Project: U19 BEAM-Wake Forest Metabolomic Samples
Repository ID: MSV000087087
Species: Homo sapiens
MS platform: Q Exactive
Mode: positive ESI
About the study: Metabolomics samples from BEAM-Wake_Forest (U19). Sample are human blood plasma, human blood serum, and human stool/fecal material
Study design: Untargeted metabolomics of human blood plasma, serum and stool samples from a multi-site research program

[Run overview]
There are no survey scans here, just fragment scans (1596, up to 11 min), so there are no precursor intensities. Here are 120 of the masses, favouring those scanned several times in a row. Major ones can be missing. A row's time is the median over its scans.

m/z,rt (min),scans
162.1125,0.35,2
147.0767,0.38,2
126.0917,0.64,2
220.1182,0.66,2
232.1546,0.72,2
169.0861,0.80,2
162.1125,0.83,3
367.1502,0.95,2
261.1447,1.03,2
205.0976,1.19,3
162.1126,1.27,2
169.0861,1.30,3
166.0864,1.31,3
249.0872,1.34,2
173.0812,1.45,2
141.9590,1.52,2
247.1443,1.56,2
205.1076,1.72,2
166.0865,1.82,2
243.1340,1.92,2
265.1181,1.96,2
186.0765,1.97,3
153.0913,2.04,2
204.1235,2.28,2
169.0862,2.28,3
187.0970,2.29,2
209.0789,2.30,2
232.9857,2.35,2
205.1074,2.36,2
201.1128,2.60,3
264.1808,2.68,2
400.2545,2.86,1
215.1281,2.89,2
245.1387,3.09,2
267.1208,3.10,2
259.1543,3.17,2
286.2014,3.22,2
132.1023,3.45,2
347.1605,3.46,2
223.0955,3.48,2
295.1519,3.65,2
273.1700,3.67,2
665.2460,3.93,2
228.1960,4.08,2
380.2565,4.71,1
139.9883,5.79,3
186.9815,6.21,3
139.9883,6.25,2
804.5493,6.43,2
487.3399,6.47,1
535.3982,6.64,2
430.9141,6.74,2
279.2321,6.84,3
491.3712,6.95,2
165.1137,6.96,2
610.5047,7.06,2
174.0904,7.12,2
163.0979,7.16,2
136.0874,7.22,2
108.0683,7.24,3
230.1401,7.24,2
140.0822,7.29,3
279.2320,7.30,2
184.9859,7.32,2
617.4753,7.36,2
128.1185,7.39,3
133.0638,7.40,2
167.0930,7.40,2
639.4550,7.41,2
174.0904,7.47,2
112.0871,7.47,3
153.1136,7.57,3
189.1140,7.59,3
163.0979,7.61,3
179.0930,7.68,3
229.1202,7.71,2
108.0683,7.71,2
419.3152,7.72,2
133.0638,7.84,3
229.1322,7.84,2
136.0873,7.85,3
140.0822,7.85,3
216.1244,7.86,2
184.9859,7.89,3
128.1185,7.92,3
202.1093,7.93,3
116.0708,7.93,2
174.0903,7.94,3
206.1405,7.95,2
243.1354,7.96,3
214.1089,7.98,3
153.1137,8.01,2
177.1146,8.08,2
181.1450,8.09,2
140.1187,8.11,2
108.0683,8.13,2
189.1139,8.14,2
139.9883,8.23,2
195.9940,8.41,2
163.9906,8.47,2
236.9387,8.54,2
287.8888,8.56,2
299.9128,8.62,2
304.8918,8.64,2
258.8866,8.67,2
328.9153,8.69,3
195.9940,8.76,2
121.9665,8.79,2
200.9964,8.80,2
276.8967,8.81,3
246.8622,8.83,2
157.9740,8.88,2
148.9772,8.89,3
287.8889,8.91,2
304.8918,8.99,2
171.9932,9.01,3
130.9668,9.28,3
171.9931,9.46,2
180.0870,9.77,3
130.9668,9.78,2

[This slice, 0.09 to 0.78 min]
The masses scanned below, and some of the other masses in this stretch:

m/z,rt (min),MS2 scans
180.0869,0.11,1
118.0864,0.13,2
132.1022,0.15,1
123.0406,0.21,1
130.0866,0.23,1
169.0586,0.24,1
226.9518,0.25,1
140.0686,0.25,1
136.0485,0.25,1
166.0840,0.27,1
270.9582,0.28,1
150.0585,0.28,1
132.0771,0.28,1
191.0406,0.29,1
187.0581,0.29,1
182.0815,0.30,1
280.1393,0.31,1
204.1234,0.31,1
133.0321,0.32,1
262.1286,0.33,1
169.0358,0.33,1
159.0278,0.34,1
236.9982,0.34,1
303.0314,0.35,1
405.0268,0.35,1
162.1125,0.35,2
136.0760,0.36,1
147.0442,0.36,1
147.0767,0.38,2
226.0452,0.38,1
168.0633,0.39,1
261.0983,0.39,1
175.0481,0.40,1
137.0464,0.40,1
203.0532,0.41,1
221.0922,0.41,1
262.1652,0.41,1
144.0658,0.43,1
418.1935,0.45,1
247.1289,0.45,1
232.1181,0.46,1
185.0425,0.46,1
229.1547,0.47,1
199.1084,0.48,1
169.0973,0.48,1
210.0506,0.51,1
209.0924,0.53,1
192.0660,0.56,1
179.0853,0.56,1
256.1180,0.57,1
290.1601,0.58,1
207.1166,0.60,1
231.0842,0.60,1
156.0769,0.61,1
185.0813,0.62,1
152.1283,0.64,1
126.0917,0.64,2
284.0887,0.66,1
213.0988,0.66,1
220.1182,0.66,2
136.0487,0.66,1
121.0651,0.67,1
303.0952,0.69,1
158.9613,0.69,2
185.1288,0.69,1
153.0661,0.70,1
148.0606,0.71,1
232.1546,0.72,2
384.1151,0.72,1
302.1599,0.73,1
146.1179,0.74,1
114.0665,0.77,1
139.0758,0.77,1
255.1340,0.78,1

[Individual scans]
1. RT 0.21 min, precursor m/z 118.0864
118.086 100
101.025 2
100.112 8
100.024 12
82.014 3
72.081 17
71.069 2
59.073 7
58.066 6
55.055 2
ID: The ion is C5H12NO2+. (p = 0.99). Class: Carboxylic acids and derivatives.
Peak formulas, by exact mass: m/z 55.055 C4H7+ loss of CH5NO2 | m/z 58.066 C3H8N+ loss of C2H4O2 | m/z 72.081 C4H10N+ loss of CH2O2 | m/z 118.086 C5H12NO2+ precursor

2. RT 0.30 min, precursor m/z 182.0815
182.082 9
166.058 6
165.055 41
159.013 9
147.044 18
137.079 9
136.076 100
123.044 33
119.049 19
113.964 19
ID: Putatively Tyrosine (C9H11NO3, [M+H]+): NC(Cc1ccc(O)cc1)C(=O)O.
Peak formulas, by exact mass: m/z 119.049 C8H7O+ loss of CH5NO2 | m/z 123.044 C7H7O2+ loss of C2H5NO | m/z 136.076 C8H10NO+ loss of CH2O2 | m/z 147.044 C9H7O2+ loss of H2O + NH3 | m/z 165.055 C9H9O3+ loss of NH3 | m/z 182.082 C9H12NO3+ precursor

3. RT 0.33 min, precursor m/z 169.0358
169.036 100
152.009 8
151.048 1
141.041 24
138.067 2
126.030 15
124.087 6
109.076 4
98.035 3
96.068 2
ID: [M+H]+ of C5H4N4O3, probably Uric acid, O=c1[nH]c(=O)c2[nH]c(O)nc2[nH]1. (p = 0.86). Class: Imidazopyrimidines.
Structure candidates for C5H4N4O3 [M+H]+, most likely first: Uric acid, O=c1[nH]c(=O)c2[nH]c(O)nc2[nH]1 0.86 | 2,4-dihydro-1H-pyrazolo[4,3-d]pyrimidine-3,5,7-trione, O=c1[nH]c(=O)c2[nH][nH]c(=O)c2[nH]1 0.04 | not listed 0.10
Peak formulas, by exact mass: m/z 98.035 C3H4N3O+ loss of C2HNO2 | m/z 126.030 C4H4N3O2+ loss of HNCO | m/z 141.041 C4H5N4O2+ loss of CO | m/z 169.036 C5H5N4O3+ precursor

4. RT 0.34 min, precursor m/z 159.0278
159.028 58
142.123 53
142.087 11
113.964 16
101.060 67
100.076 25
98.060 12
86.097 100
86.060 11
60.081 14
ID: Ion formula probably C5H4N4NaO+. This ion alone may not settle the call. Some main peaks are unassigned, so the spectrum may be mixed.

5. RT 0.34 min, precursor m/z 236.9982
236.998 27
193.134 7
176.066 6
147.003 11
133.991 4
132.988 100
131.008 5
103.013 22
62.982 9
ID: Reads as inorganic or metal-containing ion. A better scan would help confirm this. (p = 0.78)

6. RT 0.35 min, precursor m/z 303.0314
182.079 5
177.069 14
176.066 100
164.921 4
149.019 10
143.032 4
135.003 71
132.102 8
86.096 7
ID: Small ions: 86.096 C5H12N+.

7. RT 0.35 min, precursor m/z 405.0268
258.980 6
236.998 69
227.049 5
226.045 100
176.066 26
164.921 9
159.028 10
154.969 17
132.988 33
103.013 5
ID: Ranked ion formulas (unconfirmed): C12H14N4O8PS+, score 0.10.

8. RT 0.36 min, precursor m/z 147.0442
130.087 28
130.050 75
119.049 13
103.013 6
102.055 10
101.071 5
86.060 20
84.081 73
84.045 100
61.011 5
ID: Losses from the precursor: CO to 119.049. Small ions: 86.060 C4H8NO+, 84.081 C5H10N+, 84.045 C4H6NO+. Commonly read as 84.081 (lysine or pipecolate immonium), 84.045 (glutamate or glutamine fragment), though other structures fit.

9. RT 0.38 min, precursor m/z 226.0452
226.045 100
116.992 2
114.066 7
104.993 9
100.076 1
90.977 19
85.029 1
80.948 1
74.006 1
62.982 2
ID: Appears at about the same time as scan 2, and the two masses fit one molecule, C9H11NO3, as [M+H]+ there and [M+2Na-H]+ here. Going by this scan only: Reads as inorganic or metal-containing ion. (p = 0.80)

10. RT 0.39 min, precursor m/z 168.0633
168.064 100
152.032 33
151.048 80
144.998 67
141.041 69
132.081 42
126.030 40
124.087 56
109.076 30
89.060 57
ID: The ion is C6H11NNaO3+. This ion alone may not settle the call.

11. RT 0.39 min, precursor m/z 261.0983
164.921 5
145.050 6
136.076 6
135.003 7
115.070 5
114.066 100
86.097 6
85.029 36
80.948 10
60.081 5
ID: Ion formula probably C12H13N4O3+. This spectrum alone may not be enough to confirm it. (p = 0.77).
Peak formulas, by exact mass: m/z 85.029 C4H5O2+ loss of C8H8N4O | m/z 114.066 C4H8N3O+ loss of C8H5NO2 | m/z 136.076 C8H10NO+ loss of C4H3N3O2

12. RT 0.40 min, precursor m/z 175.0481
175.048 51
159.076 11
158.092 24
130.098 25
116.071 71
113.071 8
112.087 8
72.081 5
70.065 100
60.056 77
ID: Ion formula probably C7H8N2NaO2+. This ion alone may not settle the call.

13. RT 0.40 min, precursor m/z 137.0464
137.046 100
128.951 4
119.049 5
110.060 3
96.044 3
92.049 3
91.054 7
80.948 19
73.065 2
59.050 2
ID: The ion is C5H5N4O+.

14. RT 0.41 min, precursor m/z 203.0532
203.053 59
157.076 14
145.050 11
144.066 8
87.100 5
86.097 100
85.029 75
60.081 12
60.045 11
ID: Small ions: 157.076 C10H9N2+, 85.029 C4H5O2+, 60.045 C2H6NO+. Commonly read as 85.029 (the acylcarnitine marker), though other structures fit.

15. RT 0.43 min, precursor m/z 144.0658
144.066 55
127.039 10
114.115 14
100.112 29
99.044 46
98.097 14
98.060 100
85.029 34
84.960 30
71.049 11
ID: Ion C6H10NO3+, likely [M+H]+ of C6H9NO3; structure open. (p = 0.79).
Peak formulas, by exact mass: m/z 71.049 C4H7O+ loss of C2H3NO2 | m/z 85.029 C4H5O2+ loss of C2H5NO | m/z 98.060 C5H8NO+ loss of CH2O2 | m/z 99.044 C5H7O2+ loss of CH3NO | m/z 127.039 C6H7O3+ loss of NH3 | m/z 144.066 C6H10NO3+ precursor

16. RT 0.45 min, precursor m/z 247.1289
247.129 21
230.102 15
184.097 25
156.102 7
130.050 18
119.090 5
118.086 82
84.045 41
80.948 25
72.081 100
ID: [M+H]+ of C10H18N2O5; best candidate, uncertain: gamma-glutamylvaline, CC(C)C(NC(=O)CCC(N)C(=O)O)C(=O)O. (p = 0.69).
Structure candidates for C10H18N2O5 [M+H]+, most likely first: gamma-glutamylvaline, CC(C)C(NC(=O)CCC(N)C(=O)O)C(=O)O 0.69 | 2-amino-5-[[(1S)-1-carboxybutyl]amino]-5-oxopentanoic acid, CCCC(NC(=O)CCC(N)C(=O)O)C(=O)O 0.04 | not listed 0.27
Peak formulas, by exact mass: m/z 72.081 C4H10N+ loss of C6H9NO5 | m/z 84.045 C4H6NO+ loss of C6H13NO4 | m/z 118.086 C5H12NO2+ loss of C5H7NO3 | m/z 130.050 C5H8NO3+ loss of C5H11NO2 | m/z 156.102 C8H14NO2+ loss of C2H5NO3 | m/z 184.097 C9H14NO3+ loss of CH5NO2 | m/z 230.102 C10H16NO5+ loss of NH3 | m/z 247.129 C10H19N2O5+ precursor

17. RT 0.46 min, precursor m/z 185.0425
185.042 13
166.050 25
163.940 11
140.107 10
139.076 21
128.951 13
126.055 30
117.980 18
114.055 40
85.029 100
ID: Ion formula probably C6H10NaO5+. This spectrum alone may not be enough to confirm it. Some main peaks are unassigned, so the spectrum may be mixed.

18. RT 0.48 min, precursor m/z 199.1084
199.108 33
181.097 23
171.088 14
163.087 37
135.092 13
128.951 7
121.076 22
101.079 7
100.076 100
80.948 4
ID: Ion C9H15N2O3+, likely [M+H]+ of C9H14N2O3; structure open. (p = 0.87).
Structure candidates for C9H14N2O3 [M+H]+, most likely first: 2-Methyl-3-(2',3',4'-trihydroxybutyl)pyrazine, Cc1nccnc1CC(O)C(O)CO 0.09 | 4-(6-methylpyrazin-2-yl)butane-1,2,3-triol, Cc1cncc(CC(O)C(O)CO)n1 0.08 | not listed 0.83
Peak formulas, by exact mass: m/z 100.076 C5H10NO+ loss of C4H5NO2 | m/z 121.076 C7H9N2+ loss of C2H6O3 | m/z 135.092 C8H11N2+ loss of CH2O2 + H2O | m/z 163.087 C9H11N2O+ loss of 2 H2O | m/z 181.097 C9H13N2O2+ loss of H2O | m/z 199.108 C9H15N2O3+ precursor

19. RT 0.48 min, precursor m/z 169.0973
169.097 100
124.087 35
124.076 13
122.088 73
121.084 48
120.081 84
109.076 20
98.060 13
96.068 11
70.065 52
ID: The ion is C8H13N2O2+.

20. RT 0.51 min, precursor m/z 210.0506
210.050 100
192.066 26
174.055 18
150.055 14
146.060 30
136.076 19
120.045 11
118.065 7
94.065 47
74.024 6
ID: Small ions: 74.024 C2H4NO2+.

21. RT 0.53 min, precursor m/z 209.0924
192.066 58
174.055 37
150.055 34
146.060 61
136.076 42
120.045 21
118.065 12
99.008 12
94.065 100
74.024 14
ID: [M+H]+, C10H12N2O3, O=C(O)C(N)CC(=O)c1ccccc1N, Kynurenine [level 2] Stereochemistry is not determined.
Peak formulas, by exact mass: m/z 74.024 C2H4NO2+ loss of C8H9NO | m/z 94.065 C6H8N+ loss of C4H5NO3 | m/z 99.008 C4H3O3+ loss of C6H10N2 | m/z 118.065 C8H8N+ loss of C2H5NO3 | m/z 120.045 C7H6NO+ loss of C3H7NO2 | m/z 136.076 C8H10NO+ loss of C2H3NO2 | m/z 146.060 C9H8NO+ loss of CH5NO2 | m/z 150.055 C8H8NO2+ loss of C2H5NO | m/z 174.055 C10H8NO2+ loss of H2O + NH3 | m/z 192.066 C10H10NO3+ loss of NH3

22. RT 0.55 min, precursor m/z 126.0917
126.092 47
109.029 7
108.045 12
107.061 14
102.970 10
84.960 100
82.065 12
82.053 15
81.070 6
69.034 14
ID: The ion is C7H12NO+. Some main peaks are unassigned, so the spectrum may be mixed.

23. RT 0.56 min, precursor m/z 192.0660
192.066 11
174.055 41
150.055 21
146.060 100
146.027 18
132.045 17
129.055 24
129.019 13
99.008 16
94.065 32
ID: Appears at about the same time as scan 21, and together they fit one molecule, C10H12N2O3, as [M+H]+ there and [M+H-NH3]+ here. So this ion is probably C10H10NO3+.
Peak formulas, by exact mass: m/z 94.065 C6H8N+ loss of C4H2O3 | m/z 99.008 C4H3O3+ loss of C6H7N | m/z 132.045 C8H6NO+ loss of C2H4O2 | m/z 146.060 C9H8NO+ loss of CH2O2 | m/z 150.055 C8H8NO2+ loss of C2H2O | m/z 174.055 C10H8NO2+ loss of H2O | m/z 192.066 C10H10NO3+ precursor

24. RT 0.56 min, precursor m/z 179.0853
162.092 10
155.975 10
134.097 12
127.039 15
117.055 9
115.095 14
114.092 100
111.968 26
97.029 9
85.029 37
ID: Small ions: 114.092 C6H12NO+.

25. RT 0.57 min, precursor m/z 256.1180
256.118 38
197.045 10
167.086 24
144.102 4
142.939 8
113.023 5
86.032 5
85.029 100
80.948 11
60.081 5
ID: The ion is C12H18NO5+. (p = 0.99).
Peak formulas, by exact mass: m/z 60.081 C3H10N+ loss of C9H8O5 | m/z 85.029 C4H5O2+ loss of C8H13NO3 | m/z 113.023 C5H5O3+ loss of C7H13NO2 | m/z 144.102 C7H14NO2+ loss of C5H4O3 | m/z 197.045 C9H9O5+ loss of C3H9N | m/z 256.118 C12H18NO5+ precursor

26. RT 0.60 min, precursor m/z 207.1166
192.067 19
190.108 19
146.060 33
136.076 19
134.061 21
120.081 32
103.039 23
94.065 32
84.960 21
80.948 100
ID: Not annotated.

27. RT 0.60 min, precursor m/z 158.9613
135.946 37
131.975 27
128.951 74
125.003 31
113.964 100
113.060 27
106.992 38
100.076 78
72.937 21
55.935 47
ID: Reads as inorganic or metal-containing ion. (p = 0.80)

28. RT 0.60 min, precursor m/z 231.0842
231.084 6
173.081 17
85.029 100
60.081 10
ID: Ion C8H16NaO6+, likely [M+Na]+ of C8H16O6; structure open. A better scan would help confirm this. (p = 0.75).
Structure candidates for C8H16O6 [M+Na]+, most likely first: Eleutheroside C, CCOC1OC(CO)C(O)C(O)C1O 0.12 | 2-(2-hydroxyethoxy)-6-methyloxane-3,4,5-triol, CC1OC(OCCO)C(O)C(O)C1O 0.03 | not listed 0.85
Peak formulas, by exact mass: m/z 85.029 C4H5O2+ | m/z 173.081 C8H13O4+ | m/z 231.084 C8H16NaO6+ precursor

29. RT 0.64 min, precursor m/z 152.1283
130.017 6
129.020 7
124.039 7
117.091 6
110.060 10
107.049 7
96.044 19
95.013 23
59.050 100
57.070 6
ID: Ion C6H18NO3+, likely [M+NH4]+ of C6H14O3; structure open. (p = 0.94).
Structure candidates for C6H14O3 [M+NH4]+, most likely first: poly(propylene glycol) macromolecule, CC(O)COC(C)CO 0.12 | 1,1'-oxydi-2-propanol, CC(O)COCC(C)O 0.07 | not listed 0.81
Peak formulas, by exact mass: m/z 57.070 C4H9+ | m/z 59.050 C3H7O+ | m/z 117.091 C6H13O2+ loss of H2O + NH3

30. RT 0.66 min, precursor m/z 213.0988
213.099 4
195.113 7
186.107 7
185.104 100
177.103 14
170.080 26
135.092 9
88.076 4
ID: [M+H]+ of C8H12N4O3; best candidate, uncertain: CN(C=O)c1c(N)n(C)c(=O)n(C)c1=O. (p = 0.66).
Structure candidates for C8H12N4O3 [M+H]+, most likely first: CN(C=O)c1c(N)n(C)c(=O)n(C)c1=O 0.66 | not listed 0.34
Peak formulas, by exact mass: m/z 88.076 C4H10NO+ loss of C4H3N3O2 | m/z 170.080 C6H10N4O2+• | m/z 185.104 C7H13N4O2+ loss of CO | m/z 213.099 C8H13N4O3+ precursor

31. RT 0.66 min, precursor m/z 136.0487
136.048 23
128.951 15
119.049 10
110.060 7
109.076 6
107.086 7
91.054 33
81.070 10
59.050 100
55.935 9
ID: Small ions: 81.070 C6H9+, 59.050 C3H7O+.

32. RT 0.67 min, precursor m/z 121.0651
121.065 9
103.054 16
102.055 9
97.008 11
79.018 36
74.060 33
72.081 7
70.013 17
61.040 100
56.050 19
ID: The ion is C8H9O+. Some main peaks are unassigned, so the spectrum may be mixed.

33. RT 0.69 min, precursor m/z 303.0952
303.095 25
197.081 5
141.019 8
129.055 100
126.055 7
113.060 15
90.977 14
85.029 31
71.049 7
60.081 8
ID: Ion C13H16N2NaO5+, likely [M+Na]+ of C13H16N2O5; structure open. This ion alone may not settle the call. (p = 0.87).
Peak formulas, by exact mass: m/z 60.081 C3H10N+ | m/z 71.049 C4H7O+ | m/z 85.029 C4H5O2+ | m/z 113.060 C6H9O2+ loss of C7H7N2NaO3 | m/z 126.055 C6H8NO2+ loss of C7H8NNaO3 | m/z 129.055 C6H9O3+ loss of C7H7N2NaO2 | m/z 141.019 C6H5O4+ loss of C7H11N2NaO | m/z 197.081 C10H13O4+ loss of C3H3N2NaO | m/z 303.095 C13H16N2NaO5+ precursor

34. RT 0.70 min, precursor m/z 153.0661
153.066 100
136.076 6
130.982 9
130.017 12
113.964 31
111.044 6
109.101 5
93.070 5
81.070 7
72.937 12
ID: Ion formula probably C7H9N2O2+.

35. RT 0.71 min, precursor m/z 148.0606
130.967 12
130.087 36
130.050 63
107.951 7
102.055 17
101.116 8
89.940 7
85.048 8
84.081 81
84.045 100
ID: glutamic acid, NC(CCC(=O)O)C(=O)O; C5H9NO4, [M+H]+. No standard was run. (p = 0.95). Class: Carboxylic acids and derivatives.
Structure candidates for C5H9NO4 [M+H]+, most likely first: glutamic acid, NC(CCC(=O)O)C(=O)O 0.95 | not listed 0.05
Peak formulas, by exact mass: m/z 84.045 C4H6NO+ loss of CH2O2 + H2O | m/z 102.055 C4H8NO2+ loss of CH2O2 | m/z 130.050 C5H8NO3+ loss of H2O

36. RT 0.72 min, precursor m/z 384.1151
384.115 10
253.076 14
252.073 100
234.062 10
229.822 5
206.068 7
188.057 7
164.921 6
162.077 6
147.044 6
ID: C14H17N5O8, [M+H]+: S-N6-succinyladenosine or an isomer (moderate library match). O=C(O)CC(Nc1ncnc2c1ncn2C1OC(CO)C(O)C1O)C(=O)O.
Peak formulas, by exact mass: m/z 162.077 C7H8N5+ | m/z 188.057 C8H6N5O+ loss of C6H12O7 | m/z 206.068 C8H8N5O2+ loss of C6H10O6 | m/z 234.062 C9H8N5O3+ loss of C5H10O5 | m/z 252.073 C9H10N5O4+ loss of C5H8O4 | m/z 384.115 C14H18N5O8+ precursor

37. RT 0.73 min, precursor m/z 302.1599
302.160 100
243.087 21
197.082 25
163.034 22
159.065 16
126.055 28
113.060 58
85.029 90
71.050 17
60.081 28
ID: acylcarnitine; CAR 7:2;O2; C14H23NO6; [M+H]+. Only the carbons, unsaturation and extra oxygens of the chain are known.
Peak formulas, by exact mass: m/z 60.081 C3H10N+ | m/z 71.050 C4H7O+ | m/z 85.029 C4H5O2+ | m/z 113.060 C6H9O2+ loss of C8H15NO4 | m/z 126.055 C6H8NO2+ loss of C8H16O4 | m/z 159.065 C7H11O4+ loss of C7H13NO2 | m/z 197.082 C10H13O4+ loss of C4H11NO2 | m/z 243.087 C11H15O6+ loss of C3H9N | m/z 302.160 C14H24NO6+ precursor

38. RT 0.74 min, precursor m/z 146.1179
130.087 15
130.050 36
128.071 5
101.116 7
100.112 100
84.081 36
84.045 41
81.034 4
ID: The ion is C7H16NO2+. (p = 1.00).
Peak formulas, by exact mass: m/z 84.045 C4H6NO+ | m/z 84.081 C5H10N+ loss of C2H6O2 | m/z 100.112 C6H14N+ loss of CH2O2 | m/z 130.087 C6H12NO2+ loss of CH4

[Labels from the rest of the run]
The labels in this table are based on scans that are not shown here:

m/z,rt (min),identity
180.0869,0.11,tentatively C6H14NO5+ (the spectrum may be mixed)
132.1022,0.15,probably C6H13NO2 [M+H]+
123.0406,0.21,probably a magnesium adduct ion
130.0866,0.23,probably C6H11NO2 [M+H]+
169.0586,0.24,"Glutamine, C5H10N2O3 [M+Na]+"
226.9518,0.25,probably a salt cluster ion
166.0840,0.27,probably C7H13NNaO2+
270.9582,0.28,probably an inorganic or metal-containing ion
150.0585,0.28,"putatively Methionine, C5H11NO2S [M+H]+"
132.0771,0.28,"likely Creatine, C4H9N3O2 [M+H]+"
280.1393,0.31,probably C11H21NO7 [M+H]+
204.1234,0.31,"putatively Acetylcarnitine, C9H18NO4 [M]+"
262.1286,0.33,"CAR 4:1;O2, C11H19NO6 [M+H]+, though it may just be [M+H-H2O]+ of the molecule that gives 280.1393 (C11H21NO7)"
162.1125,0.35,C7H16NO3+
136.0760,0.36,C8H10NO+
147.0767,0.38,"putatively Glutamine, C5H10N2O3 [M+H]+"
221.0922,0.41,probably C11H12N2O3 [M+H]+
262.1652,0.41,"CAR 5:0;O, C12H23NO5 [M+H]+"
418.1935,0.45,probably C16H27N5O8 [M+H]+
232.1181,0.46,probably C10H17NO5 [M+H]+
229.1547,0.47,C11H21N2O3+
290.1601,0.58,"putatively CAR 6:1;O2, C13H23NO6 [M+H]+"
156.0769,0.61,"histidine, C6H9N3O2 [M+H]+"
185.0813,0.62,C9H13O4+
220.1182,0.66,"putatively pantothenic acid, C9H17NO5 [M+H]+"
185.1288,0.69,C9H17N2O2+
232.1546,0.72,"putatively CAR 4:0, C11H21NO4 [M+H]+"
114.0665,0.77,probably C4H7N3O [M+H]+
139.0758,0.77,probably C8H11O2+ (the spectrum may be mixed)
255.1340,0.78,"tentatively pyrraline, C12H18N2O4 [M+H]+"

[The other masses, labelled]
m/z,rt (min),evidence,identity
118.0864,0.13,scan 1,C5H12NO2+
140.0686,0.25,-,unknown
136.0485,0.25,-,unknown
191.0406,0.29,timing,probably [M+2Na-H]+ of the molecule that gives 169.0586 (Glutamine)
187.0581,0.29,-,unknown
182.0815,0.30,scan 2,"putatively Tyrosine, C9H11NO3 [M+H]+"
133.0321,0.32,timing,probably [M+H-NH3]+ of the molecule that gives 150.0585 (putatively Methionine)
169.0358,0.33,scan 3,"likely Uric acid, C5H4N4O3 [M+H]+"
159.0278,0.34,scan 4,tentatively C5H4N4NaO+ (the spectrum may be mixed)
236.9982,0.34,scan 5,probably an inorganic or metal-containing ion
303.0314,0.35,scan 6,unknown
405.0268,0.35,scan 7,unknown
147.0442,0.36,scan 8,unknown
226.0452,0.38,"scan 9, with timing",probably [M+2Na-H]+ of the molecule that gives 182.0815 (putatively Tyrosine)
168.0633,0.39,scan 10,probably C6H11NNaO3+
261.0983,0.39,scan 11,tentatively C12H13N4O3+
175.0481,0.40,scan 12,tentatively C7H8N2NaO2+
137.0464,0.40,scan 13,probably C5H5N4O+
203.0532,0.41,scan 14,unknown
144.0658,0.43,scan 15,probably C6H9NO3 [M+H]+
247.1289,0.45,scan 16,"tentatively gamma-glutamylvaline, C10H18N2O5 [M+H]+"
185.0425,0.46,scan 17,tentatively C6H10NaO5+ (the spectrum may be mixed)
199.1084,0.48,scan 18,probably C9H14N2O3 [M+H]+
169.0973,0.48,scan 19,probably C8H13N2O2+
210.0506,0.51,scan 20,unknown
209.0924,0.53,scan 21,"putatively Kynurenine, C10H12N2O3 [M+H]+"
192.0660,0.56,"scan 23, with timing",probably [M+H-NH3]+ of the molecule that gives 209.0924 (putatively Kynurenine)
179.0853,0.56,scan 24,unknown
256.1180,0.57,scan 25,C12H18NO5+
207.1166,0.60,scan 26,unknown
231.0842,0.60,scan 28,probably C8H16O6 [M+Na]+
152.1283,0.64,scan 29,probably C6H14O3 [M+NH4]+
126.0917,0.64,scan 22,probably C7H12NO+ (the spectrum may be mixed)
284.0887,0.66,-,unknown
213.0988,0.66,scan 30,"tentatively CN(C=O)c1c(N)n(C)c(=O)n(C)c1=O, C8H12N4O3 [M+H]+"
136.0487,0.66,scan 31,unknown
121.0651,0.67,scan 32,probably C8H9O+ (the spectrum may be mixed)
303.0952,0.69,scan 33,probably C13H16N2O5 [M+Na]+
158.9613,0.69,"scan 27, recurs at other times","probably an inorganic or metal-containing ion (perhaps background, or a peak's tail)"
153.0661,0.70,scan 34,tentatively C7H9N2O2+
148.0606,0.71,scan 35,"glutamic acid, C5H9NO4 [M+H]+"
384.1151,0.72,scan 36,"tentatively S-N6-succinyladenosine or an isomer, C14H17N5O8 [M+H]+"
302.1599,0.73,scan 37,"CAR 7:2;O2, C14H23NO6 [M+H]+"
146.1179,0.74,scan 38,C7H16NO2+

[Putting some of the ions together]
- At 0.24 min, 2 masses probably come from one molecule, Glutamine (C5H10N2O3): 169.0586 [M+Na]+ and 191.0406 [M+2Na-H]+.
- At 0.28 min, 2 masses probably come from one molecule, putatively Methionine (C5H11NO2S): 150.0585 [M+H]+ and 133.0321 [M+H-NH3]+.
- At 0.30 min, 2 masses probably come from one molecule, putatively Tyrosine (C9H11NO3): 182.0815 [M+H]+ and 226.0452 [M+2Na-H]+.
- At 0.53 min, 2 masses probably come from one molecule, putatively Kynurenine (C10H12N2O3): 209.0924 [M+H]+ and 192.0660 [M+H-NH3]+.